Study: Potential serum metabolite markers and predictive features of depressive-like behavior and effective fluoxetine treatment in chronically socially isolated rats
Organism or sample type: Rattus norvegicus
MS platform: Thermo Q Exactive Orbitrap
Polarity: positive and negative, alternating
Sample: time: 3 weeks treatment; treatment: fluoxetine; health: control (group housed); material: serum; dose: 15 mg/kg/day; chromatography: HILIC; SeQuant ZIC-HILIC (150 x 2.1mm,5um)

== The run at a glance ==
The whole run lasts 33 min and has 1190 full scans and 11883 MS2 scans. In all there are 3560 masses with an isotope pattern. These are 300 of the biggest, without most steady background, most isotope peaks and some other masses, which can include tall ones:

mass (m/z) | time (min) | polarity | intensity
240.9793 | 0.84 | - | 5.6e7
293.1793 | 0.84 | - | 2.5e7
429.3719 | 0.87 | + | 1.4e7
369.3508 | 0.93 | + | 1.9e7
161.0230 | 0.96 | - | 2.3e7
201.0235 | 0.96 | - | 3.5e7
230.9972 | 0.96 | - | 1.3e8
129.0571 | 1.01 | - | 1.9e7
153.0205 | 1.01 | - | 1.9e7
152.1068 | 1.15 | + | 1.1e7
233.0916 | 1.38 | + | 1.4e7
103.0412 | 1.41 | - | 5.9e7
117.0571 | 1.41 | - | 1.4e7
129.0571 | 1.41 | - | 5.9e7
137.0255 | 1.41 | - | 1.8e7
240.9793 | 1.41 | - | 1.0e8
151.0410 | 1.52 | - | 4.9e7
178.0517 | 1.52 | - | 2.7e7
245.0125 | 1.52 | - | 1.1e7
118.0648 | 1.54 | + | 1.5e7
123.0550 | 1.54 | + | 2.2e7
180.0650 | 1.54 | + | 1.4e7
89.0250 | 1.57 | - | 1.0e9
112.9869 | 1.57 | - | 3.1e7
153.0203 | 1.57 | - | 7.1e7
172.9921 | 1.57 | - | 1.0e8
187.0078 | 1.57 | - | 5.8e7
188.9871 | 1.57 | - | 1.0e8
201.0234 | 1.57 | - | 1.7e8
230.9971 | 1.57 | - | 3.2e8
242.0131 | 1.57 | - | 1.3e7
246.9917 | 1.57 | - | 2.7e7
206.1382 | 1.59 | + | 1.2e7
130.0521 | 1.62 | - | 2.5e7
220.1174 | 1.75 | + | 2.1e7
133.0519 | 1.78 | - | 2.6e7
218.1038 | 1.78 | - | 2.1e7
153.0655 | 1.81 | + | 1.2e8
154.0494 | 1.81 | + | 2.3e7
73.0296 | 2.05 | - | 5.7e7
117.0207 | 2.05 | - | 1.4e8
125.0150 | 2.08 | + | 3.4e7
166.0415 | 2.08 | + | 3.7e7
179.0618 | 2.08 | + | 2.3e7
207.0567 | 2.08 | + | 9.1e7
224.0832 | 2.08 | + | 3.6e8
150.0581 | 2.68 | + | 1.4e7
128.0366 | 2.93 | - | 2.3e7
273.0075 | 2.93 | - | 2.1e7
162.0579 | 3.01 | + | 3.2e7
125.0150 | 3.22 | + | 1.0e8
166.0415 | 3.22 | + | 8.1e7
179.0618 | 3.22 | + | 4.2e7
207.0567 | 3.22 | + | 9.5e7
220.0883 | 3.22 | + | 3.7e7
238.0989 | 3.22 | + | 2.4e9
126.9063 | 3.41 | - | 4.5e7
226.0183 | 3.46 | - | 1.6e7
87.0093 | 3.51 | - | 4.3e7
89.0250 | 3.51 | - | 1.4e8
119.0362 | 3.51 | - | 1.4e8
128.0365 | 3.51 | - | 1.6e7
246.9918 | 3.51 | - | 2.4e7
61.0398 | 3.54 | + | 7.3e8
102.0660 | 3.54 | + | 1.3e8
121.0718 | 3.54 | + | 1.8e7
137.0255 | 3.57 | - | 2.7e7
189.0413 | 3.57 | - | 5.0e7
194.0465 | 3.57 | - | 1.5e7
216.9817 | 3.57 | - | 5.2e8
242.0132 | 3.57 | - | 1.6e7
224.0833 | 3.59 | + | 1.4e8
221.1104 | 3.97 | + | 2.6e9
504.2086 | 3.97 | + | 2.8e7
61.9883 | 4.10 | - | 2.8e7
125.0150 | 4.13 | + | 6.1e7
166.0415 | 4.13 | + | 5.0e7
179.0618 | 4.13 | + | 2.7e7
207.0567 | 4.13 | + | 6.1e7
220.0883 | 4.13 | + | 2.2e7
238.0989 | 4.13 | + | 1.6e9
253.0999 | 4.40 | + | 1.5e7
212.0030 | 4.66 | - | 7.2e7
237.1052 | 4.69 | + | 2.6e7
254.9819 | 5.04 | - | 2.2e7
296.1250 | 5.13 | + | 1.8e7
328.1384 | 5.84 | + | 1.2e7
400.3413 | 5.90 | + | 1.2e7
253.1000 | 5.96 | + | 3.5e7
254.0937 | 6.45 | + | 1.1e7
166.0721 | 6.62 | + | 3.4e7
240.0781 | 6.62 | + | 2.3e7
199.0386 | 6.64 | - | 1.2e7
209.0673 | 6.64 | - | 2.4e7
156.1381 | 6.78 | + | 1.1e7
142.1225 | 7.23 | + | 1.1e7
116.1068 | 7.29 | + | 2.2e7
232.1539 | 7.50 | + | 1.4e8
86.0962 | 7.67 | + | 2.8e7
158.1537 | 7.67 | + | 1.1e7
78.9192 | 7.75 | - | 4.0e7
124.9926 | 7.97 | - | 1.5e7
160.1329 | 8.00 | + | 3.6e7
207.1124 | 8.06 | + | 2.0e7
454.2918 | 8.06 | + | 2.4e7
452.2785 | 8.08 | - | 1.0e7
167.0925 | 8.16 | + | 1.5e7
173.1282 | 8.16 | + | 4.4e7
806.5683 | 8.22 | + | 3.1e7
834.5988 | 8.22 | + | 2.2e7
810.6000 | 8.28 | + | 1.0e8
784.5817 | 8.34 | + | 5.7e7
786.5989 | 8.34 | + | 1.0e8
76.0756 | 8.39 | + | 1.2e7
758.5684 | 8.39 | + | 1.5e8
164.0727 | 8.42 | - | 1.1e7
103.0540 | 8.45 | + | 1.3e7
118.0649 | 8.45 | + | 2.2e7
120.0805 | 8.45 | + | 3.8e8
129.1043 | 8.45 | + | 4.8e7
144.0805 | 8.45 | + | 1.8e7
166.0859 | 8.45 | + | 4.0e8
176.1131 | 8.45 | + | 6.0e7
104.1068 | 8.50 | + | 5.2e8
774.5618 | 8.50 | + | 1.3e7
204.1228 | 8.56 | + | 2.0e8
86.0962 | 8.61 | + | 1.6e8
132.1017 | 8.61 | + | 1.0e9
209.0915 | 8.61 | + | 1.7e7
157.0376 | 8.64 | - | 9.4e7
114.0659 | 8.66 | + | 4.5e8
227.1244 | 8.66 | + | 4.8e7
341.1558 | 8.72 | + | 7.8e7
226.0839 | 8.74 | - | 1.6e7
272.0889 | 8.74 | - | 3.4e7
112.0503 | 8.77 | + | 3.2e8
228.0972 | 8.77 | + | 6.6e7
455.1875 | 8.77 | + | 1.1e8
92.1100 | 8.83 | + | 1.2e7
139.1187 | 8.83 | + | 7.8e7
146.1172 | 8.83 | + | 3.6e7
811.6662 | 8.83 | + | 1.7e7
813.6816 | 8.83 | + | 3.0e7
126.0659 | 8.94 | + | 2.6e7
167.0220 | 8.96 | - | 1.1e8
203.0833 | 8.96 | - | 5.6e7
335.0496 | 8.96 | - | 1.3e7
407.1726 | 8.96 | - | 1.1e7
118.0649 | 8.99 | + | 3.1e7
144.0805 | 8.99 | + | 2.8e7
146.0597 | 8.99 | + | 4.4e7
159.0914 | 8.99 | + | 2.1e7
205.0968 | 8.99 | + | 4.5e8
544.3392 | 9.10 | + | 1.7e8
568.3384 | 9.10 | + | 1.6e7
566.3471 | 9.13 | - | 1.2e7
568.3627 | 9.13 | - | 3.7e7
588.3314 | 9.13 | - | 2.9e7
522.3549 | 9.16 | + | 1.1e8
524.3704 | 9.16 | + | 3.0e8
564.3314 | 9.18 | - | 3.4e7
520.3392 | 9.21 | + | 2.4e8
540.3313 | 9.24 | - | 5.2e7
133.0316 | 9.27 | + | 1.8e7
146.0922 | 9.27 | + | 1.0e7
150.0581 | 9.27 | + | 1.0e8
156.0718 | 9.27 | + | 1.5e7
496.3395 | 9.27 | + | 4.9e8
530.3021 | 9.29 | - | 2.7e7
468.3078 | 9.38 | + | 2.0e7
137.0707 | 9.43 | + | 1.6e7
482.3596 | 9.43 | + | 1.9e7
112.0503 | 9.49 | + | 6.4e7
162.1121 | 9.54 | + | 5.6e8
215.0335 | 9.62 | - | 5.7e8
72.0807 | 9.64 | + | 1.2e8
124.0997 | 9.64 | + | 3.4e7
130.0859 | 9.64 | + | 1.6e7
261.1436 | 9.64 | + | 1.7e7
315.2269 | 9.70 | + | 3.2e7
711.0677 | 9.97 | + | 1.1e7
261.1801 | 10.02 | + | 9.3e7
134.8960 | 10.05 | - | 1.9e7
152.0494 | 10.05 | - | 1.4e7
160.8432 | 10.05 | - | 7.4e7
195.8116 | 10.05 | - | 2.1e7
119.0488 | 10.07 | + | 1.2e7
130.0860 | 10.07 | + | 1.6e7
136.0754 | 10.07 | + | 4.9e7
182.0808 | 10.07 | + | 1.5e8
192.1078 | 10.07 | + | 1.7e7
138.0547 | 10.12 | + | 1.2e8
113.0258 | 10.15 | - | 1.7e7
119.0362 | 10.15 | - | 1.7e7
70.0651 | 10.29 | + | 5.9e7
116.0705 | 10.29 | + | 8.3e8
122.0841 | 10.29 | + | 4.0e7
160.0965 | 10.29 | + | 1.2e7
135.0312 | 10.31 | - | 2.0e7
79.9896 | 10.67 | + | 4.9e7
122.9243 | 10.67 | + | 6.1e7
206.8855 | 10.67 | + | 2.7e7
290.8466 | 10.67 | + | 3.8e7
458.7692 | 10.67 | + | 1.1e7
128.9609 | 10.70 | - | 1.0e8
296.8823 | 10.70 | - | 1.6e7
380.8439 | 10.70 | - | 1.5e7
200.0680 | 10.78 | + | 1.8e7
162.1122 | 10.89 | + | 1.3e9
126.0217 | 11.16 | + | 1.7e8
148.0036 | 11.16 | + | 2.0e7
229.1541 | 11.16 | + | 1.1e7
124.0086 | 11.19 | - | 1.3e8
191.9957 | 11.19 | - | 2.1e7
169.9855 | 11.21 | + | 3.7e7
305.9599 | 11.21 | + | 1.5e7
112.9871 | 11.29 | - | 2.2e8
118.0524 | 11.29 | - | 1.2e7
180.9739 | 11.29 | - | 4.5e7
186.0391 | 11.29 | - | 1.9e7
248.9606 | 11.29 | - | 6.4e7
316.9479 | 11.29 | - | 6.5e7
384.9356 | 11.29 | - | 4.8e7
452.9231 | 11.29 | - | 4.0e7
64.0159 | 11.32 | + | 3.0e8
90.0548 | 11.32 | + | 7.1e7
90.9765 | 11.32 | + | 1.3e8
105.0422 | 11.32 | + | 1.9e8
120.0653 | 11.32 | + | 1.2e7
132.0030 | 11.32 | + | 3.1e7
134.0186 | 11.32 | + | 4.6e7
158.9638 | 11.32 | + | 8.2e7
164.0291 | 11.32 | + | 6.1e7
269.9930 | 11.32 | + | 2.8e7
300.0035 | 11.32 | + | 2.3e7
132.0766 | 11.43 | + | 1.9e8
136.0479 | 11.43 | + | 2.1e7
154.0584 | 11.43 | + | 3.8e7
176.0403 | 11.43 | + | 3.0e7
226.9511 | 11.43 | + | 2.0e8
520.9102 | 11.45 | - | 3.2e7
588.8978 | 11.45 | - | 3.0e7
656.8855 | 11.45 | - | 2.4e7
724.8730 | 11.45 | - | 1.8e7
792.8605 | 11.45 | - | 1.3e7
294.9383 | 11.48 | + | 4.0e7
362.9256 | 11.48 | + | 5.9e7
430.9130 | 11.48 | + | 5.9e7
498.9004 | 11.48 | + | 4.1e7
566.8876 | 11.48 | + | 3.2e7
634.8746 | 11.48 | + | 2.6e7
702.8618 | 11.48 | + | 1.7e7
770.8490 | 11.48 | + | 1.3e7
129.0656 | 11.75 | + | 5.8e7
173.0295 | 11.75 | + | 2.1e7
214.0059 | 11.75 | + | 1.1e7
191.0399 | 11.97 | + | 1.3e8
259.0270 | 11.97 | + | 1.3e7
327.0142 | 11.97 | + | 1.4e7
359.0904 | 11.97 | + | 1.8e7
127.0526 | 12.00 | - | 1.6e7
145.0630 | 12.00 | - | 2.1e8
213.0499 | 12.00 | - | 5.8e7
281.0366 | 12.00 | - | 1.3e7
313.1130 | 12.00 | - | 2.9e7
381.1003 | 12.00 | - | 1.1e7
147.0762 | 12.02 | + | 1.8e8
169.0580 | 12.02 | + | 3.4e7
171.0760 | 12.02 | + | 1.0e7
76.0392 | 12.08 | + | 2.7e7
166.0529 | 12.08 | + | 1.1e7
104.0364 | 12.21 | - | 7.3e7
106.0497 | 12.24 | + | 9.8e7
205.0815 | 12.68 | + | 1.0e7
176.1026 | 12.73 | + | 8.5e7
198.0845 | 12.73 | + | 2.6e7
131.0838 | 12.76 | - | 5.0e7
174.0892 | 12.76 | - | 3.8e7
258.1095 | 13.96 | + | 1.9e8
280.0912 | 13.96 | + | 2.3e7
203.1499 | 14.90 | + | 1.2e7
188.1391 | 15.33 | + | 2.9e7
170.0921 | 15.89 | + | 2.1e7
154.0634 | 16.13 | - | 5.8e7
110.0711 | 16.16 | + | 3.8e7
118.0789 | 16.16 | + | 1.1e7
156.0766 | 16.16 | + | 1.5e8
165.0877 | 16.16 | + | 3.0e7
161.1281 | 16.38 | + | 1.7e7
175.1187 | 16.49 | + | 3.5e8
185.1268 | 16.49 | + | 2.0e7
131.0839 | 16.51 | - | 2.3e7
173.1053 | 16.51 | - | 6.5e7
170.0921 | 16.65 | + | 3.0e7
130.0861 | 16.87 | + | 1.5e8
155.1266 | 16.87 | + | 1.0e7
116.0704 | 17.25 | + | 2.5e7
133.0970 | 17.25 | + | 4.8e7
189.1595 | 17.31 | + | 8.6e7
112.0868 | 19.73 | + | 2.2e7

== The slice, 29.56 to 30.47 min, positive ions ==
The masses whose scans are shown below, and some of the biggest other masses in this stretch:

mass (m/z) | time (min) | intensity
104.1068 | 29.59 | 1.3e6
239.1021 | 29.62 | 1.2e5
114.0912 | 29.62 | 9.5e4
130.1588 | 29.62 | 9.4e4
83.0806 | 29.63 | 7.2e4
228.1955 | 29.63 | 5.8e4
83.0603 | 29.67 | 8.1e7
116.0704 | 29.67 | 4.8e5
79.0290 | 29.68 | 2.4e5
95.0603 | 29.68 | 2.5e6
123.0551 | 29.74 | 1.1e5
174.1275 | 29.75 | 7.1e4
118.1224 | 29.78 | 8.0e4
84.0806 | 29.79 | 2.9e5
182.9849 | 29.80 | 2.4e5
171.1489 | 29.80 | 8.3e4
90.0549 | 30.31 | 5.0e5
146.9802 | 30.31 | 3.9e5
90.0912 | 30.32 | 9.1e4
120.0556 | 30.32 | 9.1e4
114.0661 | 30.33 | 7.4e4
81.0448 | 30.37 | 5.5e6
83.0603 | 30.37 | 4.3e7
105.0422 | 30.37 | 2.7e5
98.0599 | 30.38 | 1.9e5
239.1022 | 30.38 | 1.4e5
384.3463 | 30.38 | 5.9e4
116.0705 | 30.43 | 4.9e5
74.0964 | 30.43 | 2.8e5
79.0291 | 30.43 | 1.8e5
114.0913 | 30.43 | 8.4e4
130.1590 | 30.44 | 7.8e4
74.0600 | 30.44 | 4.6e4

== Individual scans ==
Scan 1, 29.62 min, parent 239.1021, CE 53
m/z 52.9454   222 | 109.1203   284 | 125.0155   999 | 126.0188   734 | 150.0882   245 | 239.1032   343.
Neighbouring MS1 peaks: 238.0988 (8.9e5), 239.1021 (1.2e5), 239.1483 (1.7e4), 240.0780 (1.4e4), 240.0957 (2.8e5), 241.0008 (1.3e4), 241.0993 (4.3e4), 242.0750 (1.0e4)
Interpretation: Ion formula probably C11H15N2O4+. A better scan would help confirm this. Much of the strong signal is not assigned to this ion.

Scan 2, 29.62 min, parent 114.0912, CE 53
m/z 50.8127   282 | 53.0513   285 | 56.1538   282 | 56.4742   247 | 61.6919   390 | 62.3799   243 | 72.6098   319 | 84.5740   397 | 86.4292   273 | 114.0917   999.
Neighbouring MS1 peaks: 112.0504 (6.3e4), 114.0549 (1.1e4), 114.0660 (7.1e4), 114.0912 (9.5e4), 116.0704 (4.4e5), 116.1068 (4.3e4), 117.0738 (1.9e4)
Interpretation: Ion formula probably C6H12NO+. A better scan would help confirm this. Much of the strong signal is not assigned to this ion.

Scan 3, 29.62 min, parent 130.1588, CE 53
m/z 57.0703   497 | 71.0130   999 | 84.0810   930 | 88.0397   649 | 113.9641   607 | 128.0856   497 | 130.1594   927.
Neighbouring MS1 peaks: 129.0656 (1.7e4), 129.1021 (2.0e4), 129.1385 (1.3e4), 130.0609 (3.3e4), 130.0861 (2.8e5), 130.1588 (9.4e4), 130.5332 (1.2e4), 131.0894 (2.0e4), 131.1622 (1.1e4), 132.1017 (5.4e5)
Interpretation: Ion formula probably C8H20N+. Much of the strong signal is not assigned to this ion. The spectrum may be mixed.

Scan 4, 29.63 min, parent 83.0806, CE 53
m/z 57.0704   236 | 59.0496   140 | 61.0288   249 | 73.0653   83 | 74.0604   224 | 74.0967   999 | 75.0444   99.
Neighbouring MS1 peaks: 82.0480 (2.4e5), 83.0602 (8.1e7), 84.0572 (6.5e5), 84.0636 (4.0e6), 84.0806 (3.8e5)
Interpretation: Not annotated. The spectrum may be mixed.

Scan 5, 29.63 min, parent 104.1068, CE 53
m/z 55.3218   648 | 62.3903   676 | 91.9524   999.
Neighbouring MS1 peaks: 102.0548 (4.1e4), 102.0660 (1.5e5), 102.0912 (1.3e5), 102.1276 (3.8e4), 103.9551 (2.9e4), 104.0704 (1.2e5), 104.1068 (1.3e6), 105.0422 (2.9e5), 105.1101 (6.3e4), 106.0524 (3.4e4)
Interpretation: Ion formula probably C5H14NO+. A better scan would help confirm this. Much of the strong signal is not assigned to this ion.

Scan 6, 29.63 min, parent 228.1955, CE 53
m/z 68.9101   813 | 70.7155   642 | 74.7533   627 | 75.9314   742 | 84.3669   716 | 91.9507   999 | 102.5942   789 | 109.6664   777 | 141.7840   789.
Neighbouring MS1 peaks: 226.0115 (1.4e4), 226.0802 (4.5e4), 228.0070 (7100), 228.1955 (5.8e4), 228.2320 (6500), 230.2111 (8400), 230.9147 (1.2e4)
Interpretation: Ion formula C13H26NO2+; adduct and structure open. Much of the strong signal is not assigned to this ion.

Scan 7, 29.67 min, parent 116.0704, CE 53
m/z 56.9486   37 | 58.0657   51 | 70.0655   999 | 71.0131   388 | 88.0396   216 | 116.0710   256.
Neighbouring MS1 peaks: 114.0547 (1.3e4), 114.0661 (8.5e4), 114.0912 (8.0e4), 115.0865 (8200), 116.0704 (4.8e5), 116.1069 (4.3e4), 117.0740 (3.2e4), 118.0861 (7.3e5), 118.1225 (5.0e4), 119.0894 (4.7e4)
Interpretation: [M+H]+ of C5H9NO2; best candidate, uncertain: Proline, O=C(O)C1CCCN1. Likely class: Carboxylic acids and derivatives.
Possible structures for C5H9NO2 [M+H]+ (probability): 59% Proline, O=C(O)C1CCCN1 | 41% not listed
Peaks: 58.0657 C3H8N+ loss of C2H2O2 | 70.0655 C4H8N+ loss of CH2O2 | 71.0131 C3H3O2+ loss of C2H7N | 88.0396 C3H6NO2+ loss of C2H4 | 116.0710 C5H10NO2+ (precursor)

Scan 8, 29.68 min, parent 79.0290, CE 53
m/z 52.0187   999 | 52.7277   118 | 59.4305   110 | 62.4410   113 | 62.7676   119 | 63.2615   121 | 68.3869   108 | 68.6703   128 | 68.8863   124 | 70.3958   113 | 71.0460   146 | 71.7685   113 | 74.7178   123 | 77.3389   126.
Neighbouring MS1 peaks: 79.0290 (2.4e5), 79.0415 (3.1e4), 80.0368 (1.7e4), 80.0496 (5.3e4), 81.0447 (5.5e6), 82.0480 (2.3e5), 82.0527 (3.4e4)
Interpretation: Ion formula probably C4H3N2+. Much of the strong signal is not assigned to this ion.

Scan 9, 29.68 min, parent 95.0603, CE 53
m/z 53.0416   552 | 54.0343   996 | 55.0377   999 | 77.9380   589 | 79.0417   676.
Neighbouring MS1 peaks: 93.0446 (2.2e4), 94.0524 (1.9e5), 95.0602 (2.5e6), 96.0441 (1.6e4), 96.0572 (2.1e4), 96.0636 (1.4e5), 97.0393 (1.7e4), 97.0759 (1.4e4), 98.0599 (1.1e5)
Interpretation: Ion formula probably C5H7N2+. Much of the strong signal is not assigned to this ion.

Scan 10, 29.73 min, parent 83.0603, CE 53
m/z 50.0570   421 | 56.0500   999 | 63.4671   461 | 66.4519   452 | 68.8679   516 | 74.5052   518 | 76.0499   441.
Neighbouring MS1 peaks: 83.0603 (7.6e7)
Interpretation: C4H7N2+; most likely C4H6N2 as [M+H]+. No structure assigned. Much of the strong signal is not assigned to this ion.

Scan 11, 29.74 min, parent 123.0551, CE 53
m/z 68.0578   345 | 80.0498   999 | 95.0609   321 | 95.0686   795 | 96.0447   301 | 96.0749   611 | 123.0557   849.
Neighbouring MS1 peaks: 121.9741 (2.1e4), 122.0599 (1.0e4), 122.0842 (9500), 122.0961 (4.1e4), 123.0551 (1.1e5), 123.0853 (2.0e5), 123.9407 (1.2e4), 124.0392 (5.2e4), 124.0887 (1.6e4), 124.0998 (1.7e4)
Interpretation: [M+H]+ of C6H6N2O: Nicotinamide, NC(=O)c1cccnc1. The spectrum may be mixed.

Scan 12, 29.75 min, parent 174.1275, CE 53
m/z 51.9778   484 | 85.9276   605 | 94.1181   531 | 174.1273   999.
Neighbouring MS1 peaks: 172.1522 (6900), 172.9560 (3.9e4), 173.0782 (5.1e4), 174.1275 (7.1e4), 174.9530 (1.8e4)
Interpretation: Ion formula probably C12H16N+. Much of the strong signal is not assigned to this ion.

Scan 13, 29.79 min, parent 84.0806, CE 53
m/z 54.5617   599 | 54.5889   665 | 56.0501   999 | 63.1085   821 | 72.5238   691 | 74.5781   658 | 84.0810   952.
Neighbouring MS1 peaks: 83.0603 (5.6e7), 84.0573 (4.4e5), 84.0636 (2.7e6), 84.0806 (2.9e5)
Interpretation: Ion formula C5H10N+; adduct and structure open. A better scan would help confirm this. The spectrum may be mixed.

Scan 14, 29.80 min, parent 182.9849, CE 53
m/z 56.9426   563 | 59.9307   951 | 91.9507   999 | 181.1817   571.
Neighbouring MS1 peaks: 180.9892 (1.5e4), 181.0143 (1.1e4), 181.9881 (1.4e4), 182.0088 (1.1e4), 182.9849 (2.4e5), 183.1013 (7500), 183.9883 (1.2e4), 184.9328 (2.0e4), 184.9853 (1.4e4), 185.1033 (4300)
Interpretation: Reads as inorganic or metal-containing ion.

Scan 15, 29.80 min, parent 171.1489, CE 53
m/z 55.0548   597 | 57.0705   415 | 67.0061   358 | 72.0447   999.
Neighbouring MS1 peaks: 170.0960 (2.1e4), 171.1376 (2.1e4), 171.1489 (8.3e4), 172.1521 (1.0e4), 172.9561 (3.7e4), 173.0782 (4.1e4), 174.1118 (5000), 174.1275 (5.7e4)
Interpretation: Ion formula probably C9H19N2O+.
Possible structures for C9H18N2O [M+H]+ (probability): 25% 3-Cyclohexyl-1,1-dimethylurea, CN(C)C(=O)NC1CCCCC1 | 75% not listed
Peaks: 55.0548 C4H7+ loss of C5H12N2O | 57.0705 C4H9+ loss of C5H10N2O | 72.0447 C3H6NO+ loss of C6H13N

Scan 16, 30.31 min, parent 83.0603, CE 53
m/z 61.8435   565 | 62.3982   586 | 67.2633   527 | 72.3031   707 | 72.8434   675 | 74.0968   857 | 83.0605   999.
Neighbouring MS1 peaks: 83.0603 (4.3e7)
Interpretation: Ion formula C4H7N2+; adduct and structure open. A better scan would help confirm this. Much of the strong signal is not assigned to this ion.

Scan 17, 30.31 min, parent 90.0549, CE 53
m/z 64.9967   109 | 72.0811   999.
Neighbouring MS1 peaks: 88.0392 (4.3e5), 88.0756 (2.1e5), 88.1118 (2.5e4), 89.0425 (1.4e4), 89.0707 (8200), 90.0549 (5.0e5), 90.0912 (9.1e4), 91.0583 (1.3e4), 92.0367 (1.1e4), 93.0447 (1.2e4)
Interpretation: Ion formula C3H8NO2+; adduct and structure open. A better scan would help confirm this. Much of the strong signal is not assigned to this ion.

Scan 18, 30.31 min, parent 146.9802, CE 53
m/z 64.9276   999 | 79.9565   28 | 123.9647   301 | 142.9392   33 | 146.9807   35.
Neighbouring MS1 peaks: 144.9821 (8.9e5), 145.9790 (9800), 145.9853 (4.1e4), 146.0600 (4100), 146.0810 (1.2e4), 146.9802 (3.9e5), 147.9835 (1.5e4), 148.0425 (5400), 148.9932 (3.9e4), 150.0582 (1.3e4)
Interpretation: Reads as inorganic or metal-containing ion.

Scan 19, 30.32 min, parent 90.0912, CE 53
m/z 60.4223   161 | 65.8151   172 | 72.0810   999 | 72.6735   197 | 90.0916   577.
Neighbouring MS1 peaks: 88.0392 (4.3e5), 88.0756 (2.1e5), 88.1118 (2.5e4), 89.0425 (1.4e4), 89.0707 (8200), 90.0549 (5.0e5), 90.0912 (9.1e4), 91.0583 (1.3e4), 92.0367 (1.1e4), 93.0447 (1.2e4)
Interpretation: [M+H]+ of C4H11NO, probably Dimethylethanolamine, CN(C)CCO. Likely class: Organonitrogen compounds. A better scan would help confirm this. The spectrum may be mixed.
Possible structures for C4H11NO [M+H]+ (probability): 72% Dimethylethanolamine, CN(C)CCO | 28% not listed
Peaks: 72.0810 C4H10N+ loss of H2O | 90.0916 C4H12NO+ (precursor)

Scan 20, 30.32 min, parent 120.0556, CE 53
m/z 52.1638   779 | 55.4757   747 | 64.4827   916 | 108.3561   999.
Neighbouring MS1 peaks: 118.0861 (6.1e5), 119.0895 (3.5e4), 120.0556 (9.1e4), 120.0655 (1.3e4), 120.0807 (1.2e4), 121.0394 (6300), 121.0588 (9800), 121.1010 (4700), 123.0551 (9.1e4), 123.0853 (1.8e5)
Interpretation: Ion formula probably C6H6N3+. A better scan would help confirm this. Much of the strong signal is not assigned to this ion.

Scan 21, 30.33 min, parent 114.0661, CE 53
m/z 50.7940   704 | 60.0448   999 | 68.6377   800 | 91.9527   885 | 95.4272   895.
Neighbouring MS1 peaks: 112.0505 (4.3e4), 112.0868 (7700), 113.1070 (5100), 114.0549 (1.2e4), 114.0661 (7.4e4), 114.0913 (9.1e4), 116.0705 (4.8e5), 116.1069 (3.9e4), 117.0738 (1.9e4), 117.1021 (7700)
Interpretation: Ion formula probably C4H8N3O+. A better scan would help confirm this. The spectrum may be mixed.

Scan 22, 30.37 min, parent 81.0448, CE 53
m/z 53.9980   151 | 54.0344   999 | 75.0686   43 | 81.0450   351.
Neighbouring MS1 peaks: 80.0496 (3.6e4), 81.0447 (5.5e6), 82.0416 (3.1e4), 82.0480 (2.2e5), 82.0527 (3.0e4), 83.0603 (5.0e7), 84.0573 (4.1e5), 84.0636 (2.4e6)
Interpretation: Ion formula probably C4H5N2+.
Possible structures for C4H4N2 [M+H]+ (probability): 37% Pyrimidine, c1cncnc1 | 11% Pyrazine, c1cnccn1 | 52% not listed
Peaks: 54.0344 C3H4N+ loss of HCN | 81.0450 C4H5N2+ (precursor)

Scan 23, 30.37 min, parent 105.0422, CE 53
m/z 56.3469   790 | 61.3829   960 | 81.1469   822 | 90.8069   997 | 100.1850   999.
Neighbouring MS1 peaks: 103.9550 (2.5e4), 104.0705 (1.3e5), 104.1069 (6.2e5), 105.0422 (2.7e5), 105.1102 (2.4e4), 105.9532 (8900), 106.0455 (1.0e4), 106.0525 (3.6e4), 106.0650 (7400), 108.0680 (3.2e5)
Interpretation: Ion formula probably C4H6N2Na+. Another ion of the same compound would help confirm this. Much of the strong signal is not assigned to this ion.

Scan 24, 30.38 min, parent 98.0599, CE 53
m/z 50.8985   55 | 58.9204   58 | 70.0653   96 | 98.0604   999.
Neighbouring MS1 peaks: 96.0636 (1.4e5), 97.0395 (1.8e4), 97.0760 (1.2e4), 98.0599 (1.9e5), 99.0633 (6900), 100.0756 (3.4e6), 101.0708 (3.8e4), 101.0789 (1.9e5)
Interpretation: Ion formula C5H8NO+; adduct and structure open.

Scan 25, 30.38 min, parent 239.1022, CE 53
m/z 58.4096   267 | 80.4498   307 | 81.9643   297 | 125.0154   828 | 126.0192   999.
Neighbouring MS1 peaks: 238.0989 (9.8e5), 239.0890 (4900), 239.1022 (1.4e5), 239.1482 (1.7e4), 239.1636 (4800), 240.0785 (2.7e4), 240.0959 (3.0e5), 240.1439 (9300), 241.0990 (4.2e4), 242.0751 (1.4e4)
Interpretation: Ion formula probably C11H15N2O4+. Much of the strong signal is not assigned to this ion.

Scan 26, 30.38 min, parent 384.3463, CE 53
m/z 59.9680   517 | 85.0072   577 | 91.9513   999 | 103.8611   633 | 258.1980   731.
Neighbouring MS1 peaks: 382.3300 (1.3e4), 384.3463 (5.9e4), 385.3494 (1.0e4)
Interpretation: Ion formula probably C23H46NO3+. Much of the strong signal is not assigned to this ion.

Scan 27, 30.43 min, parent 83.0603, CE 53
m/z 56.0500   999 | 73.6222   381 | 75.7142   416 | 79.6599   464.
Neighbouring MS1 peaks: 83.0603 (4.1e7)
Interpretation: Ion formula C4H7N2+; adduct and structure open. A better scan would help confirm this. Much of the strong signal is not assigned to this ion.

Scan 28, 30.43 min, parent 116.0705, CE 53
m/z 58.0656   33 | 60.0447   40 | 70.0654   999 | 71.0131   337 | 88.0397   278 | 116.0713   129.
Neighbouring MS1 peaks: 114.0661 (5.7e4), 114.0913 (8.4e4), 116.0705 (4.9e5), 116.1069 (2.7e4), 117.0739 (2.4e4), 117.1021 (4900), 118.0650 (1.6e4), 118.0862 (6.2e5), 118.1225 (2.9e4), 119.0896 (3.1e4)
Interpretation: [M+H]+ of C5H9NO2; best candidate, uncertain: Proline, O=C(O)C1CCCN1. Likely class: Carboxylic acids and derivatives.
Possible structures for C5H9NO2 [M+H]+ (probability): 59% Proline, O=C(O)C1CCCN1 | 41% not listed
Peaks: 60.0447 C2H6NO+ loss of C3H4O | 70.0654 C4H8N+ loss of CH2O2 | 71.0131 C3H3O2+ loss of C2H7N | 88.0397 C3H6NO2+ loss of C2H4 | 116.0713 C5H10NO2+ (precursor)

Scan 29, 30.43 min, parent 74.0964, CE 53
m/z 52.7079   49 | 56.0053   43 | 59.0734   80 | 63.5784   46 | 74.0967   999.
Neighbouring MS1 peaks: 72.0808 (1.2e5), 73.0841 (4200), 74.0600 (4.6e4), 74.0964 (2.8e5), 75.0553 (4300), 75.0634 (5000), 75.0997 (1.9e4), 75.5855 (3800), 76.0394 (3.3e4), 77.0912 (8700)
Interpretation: Ion formula C4H12N+; adduct and structure open. A better scan would help confirm this.

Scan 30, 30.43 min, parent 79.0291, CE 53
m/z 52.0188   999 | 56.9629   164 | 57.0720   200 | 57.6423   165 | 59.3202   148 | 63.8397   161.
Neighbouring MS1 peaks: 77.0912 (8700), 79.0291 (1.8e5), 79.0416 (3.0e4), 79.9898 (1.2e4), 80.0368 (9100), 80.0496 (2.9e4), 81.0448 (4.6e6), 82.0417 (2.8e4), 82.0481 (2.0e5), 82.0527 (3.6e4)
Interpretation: Ion formula C4H3N2+; adduct and structure open. A better scan would help confirm this.
Possible structures for C4H2N2 [M+H]+ (probability): 10% fumaronitrile, N#CC=CC#N | 90% not listed
Peaks: 52.0188 C3H2N+ loss of HCN

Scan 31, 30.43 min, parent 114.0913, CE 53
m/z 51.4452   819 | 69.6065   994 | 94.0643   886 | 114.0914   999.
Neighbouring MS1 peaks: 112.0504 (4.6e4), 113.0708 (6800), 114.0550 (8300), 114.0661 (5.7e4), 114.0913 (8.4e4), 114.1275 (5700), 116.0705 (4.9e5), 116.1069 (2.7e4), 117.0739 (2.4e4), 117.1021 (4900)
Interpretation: Ion formula probably C6H12NO+. A better scan would help confirm this.

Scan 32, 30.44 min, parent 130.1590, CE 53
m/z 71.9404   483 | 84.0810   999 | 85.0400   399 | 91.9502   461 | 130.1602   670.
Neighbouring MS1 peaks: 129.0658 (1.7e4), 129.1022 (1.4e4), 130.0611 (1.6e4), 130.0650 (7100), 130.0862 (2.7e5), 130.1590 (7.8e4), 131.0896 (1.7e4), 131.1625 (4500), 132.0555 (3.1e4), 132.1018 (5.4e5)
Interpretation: Ion formula probably C8H20N+. Much of the strong signal is not assigned to this ion. The spectrum may be mixed.

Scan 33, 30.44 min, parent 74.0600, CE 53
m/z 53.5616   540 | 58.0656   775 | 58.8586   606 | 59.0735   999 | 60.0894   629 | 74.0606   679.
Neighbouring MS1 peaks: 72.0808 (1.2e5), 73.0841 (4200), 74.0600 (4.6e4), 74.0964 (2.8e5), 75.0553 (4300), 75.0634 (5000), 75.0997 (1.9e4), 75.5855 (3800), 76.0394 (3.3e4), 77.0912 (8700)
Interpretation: Ion formula probably C3H8NO+. The spectrum may be mixed.

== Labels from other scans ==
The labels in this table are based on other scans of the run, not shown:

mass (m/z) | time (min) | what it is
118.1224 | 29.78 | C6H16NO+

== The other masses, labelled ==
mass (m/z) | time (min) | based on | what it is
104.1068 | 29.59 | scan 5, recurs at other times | tentatively C5H14NO+ (the spectrum may be mixed) (perhaps background, or a peak's tail)
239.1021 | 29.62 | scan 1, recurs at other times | tentatively C11H15N2O4+ (the spectrum may be mixed) (perhaps background, or a peak's tail)
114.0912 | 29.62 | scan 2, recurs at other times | tentatively C6H12NO+ (the spectrum may be mixed) (perhaps background, or a peak's tail)
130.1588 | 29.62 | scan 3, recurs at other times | tentatively C8H20N+ (the spectrum may be mixed) (perhaps background, or a peak's tail)
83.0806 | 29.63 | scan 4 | unknown
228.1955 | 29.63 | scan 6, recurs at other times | probably C13H26NO2+ (the spectrum may be mixed) (perhaps background, or a peak's tail)
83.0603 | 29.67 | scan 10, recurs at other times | probably C4H6N2 [M+H]+ (the spectrum may be mixed) (perhaps background, or a peak's tail)
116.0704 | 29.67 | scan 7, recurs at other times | tentatively Proline, C5H9NO2 [M+H]+ (perhaps background, or a peak's tail)
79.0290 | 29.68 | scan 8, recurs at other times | tentatively C4H3N2+ (the spectrum may be mixed) (perhaps background, or a peak's tail)
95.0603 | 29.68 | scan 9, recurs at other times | tentatively C5H7N2+ (the spectrum may be mixed) (perhaps background, or a peak's tail)
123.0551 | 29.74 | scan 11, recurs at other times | likely Nicotinamide, C6H6N2O [M+H]+ (the spectrum may be mixed) (perhaps background, or a peak's tail)
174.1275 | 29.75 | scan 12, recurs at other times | tentatively C12H16N+ (the spectrum may be mixed) (perhaps background, or a peak's tail)
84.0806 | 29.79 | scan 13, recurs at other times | probably C5H10N+ (the spectrum may be mixed) (perhaps background, or a peak's tail)
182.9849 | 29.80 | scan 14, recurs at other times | probably an inorganic or metal-containing ion (perhaps background, or a peak's tail)
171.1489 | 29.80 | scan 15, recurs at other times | tentatively C9H19N2O+ (perhaps background, or a peak's tail)
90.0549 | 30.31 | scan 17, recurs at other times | probably C3H8NO2+ (the spectrum may be mixed) (perhaps background, or a peak's tail)
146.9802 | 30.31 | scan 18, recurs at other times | probably an inorganic or metal-containing ion (perhaps background, or a peak's tail)
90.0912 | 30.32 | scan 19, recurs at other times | likely Dimethylethanolamine, C4H11NO [M+H]+ (the spectrum may be mixed) (perhaps background, or a peak's tail)
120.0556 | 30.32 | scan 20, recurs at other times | tentatively C6H6N3+ (the spectrum may be mixed) (perhaps background, or a peak's tail)
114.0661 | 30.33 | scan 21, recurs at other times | tentatively C4H8N3O+ (the spectrum may be mixed) (perhaps background, or a peak's tail)
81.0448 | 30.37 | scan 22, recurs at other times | tentatively C4H5N2+ (perhaps background, or a peak's tail)
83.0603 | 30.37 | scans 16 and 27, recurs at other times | probably C4H7N2+ (the spectrum may be mixed) (perhaps background, or a peak's tail)
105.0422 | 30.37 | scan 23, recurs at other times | tentatively C4H6N2Na+ (the spectrum may be mixed) (perhaps background, or a peak's tail)
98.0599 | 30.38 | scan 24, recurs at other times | probably C5H8NO+ (perhaps background, or a peak's tail)
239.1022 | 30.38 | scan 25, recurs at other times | tentatively C11H15N2O4+ (the spectrum may be mixed) (perhaps background, or a peak's tail)
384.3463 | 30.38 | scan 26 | tentatively C23H46NO3+ (the spectrum may be mixed)
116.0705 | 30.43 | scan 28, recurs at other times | tentatively Proline, C5H9NO2 [M+H]+ (perhaps background, or a peak's tail)
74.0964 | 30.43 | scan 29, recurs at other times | probably C4H12N+ (perhaps background, or a peak's tail)
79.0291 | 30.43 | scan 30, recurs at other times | probably C4H3N2+ (perhaps background, or a peak's tail)
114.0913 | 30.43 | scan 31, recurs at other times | tentatively C6H12NO+ (perhaps background, or a peak's tail)
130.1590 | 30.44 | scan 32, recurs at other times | tentatively C8H20N+ (the spectrum may be mixed) (perhaps background, or a peak's tail)
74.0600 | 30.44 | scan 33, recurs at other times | tentatively C3H8NO+ (the spectrum may be mixed) (perhaps background, or a peak's tail)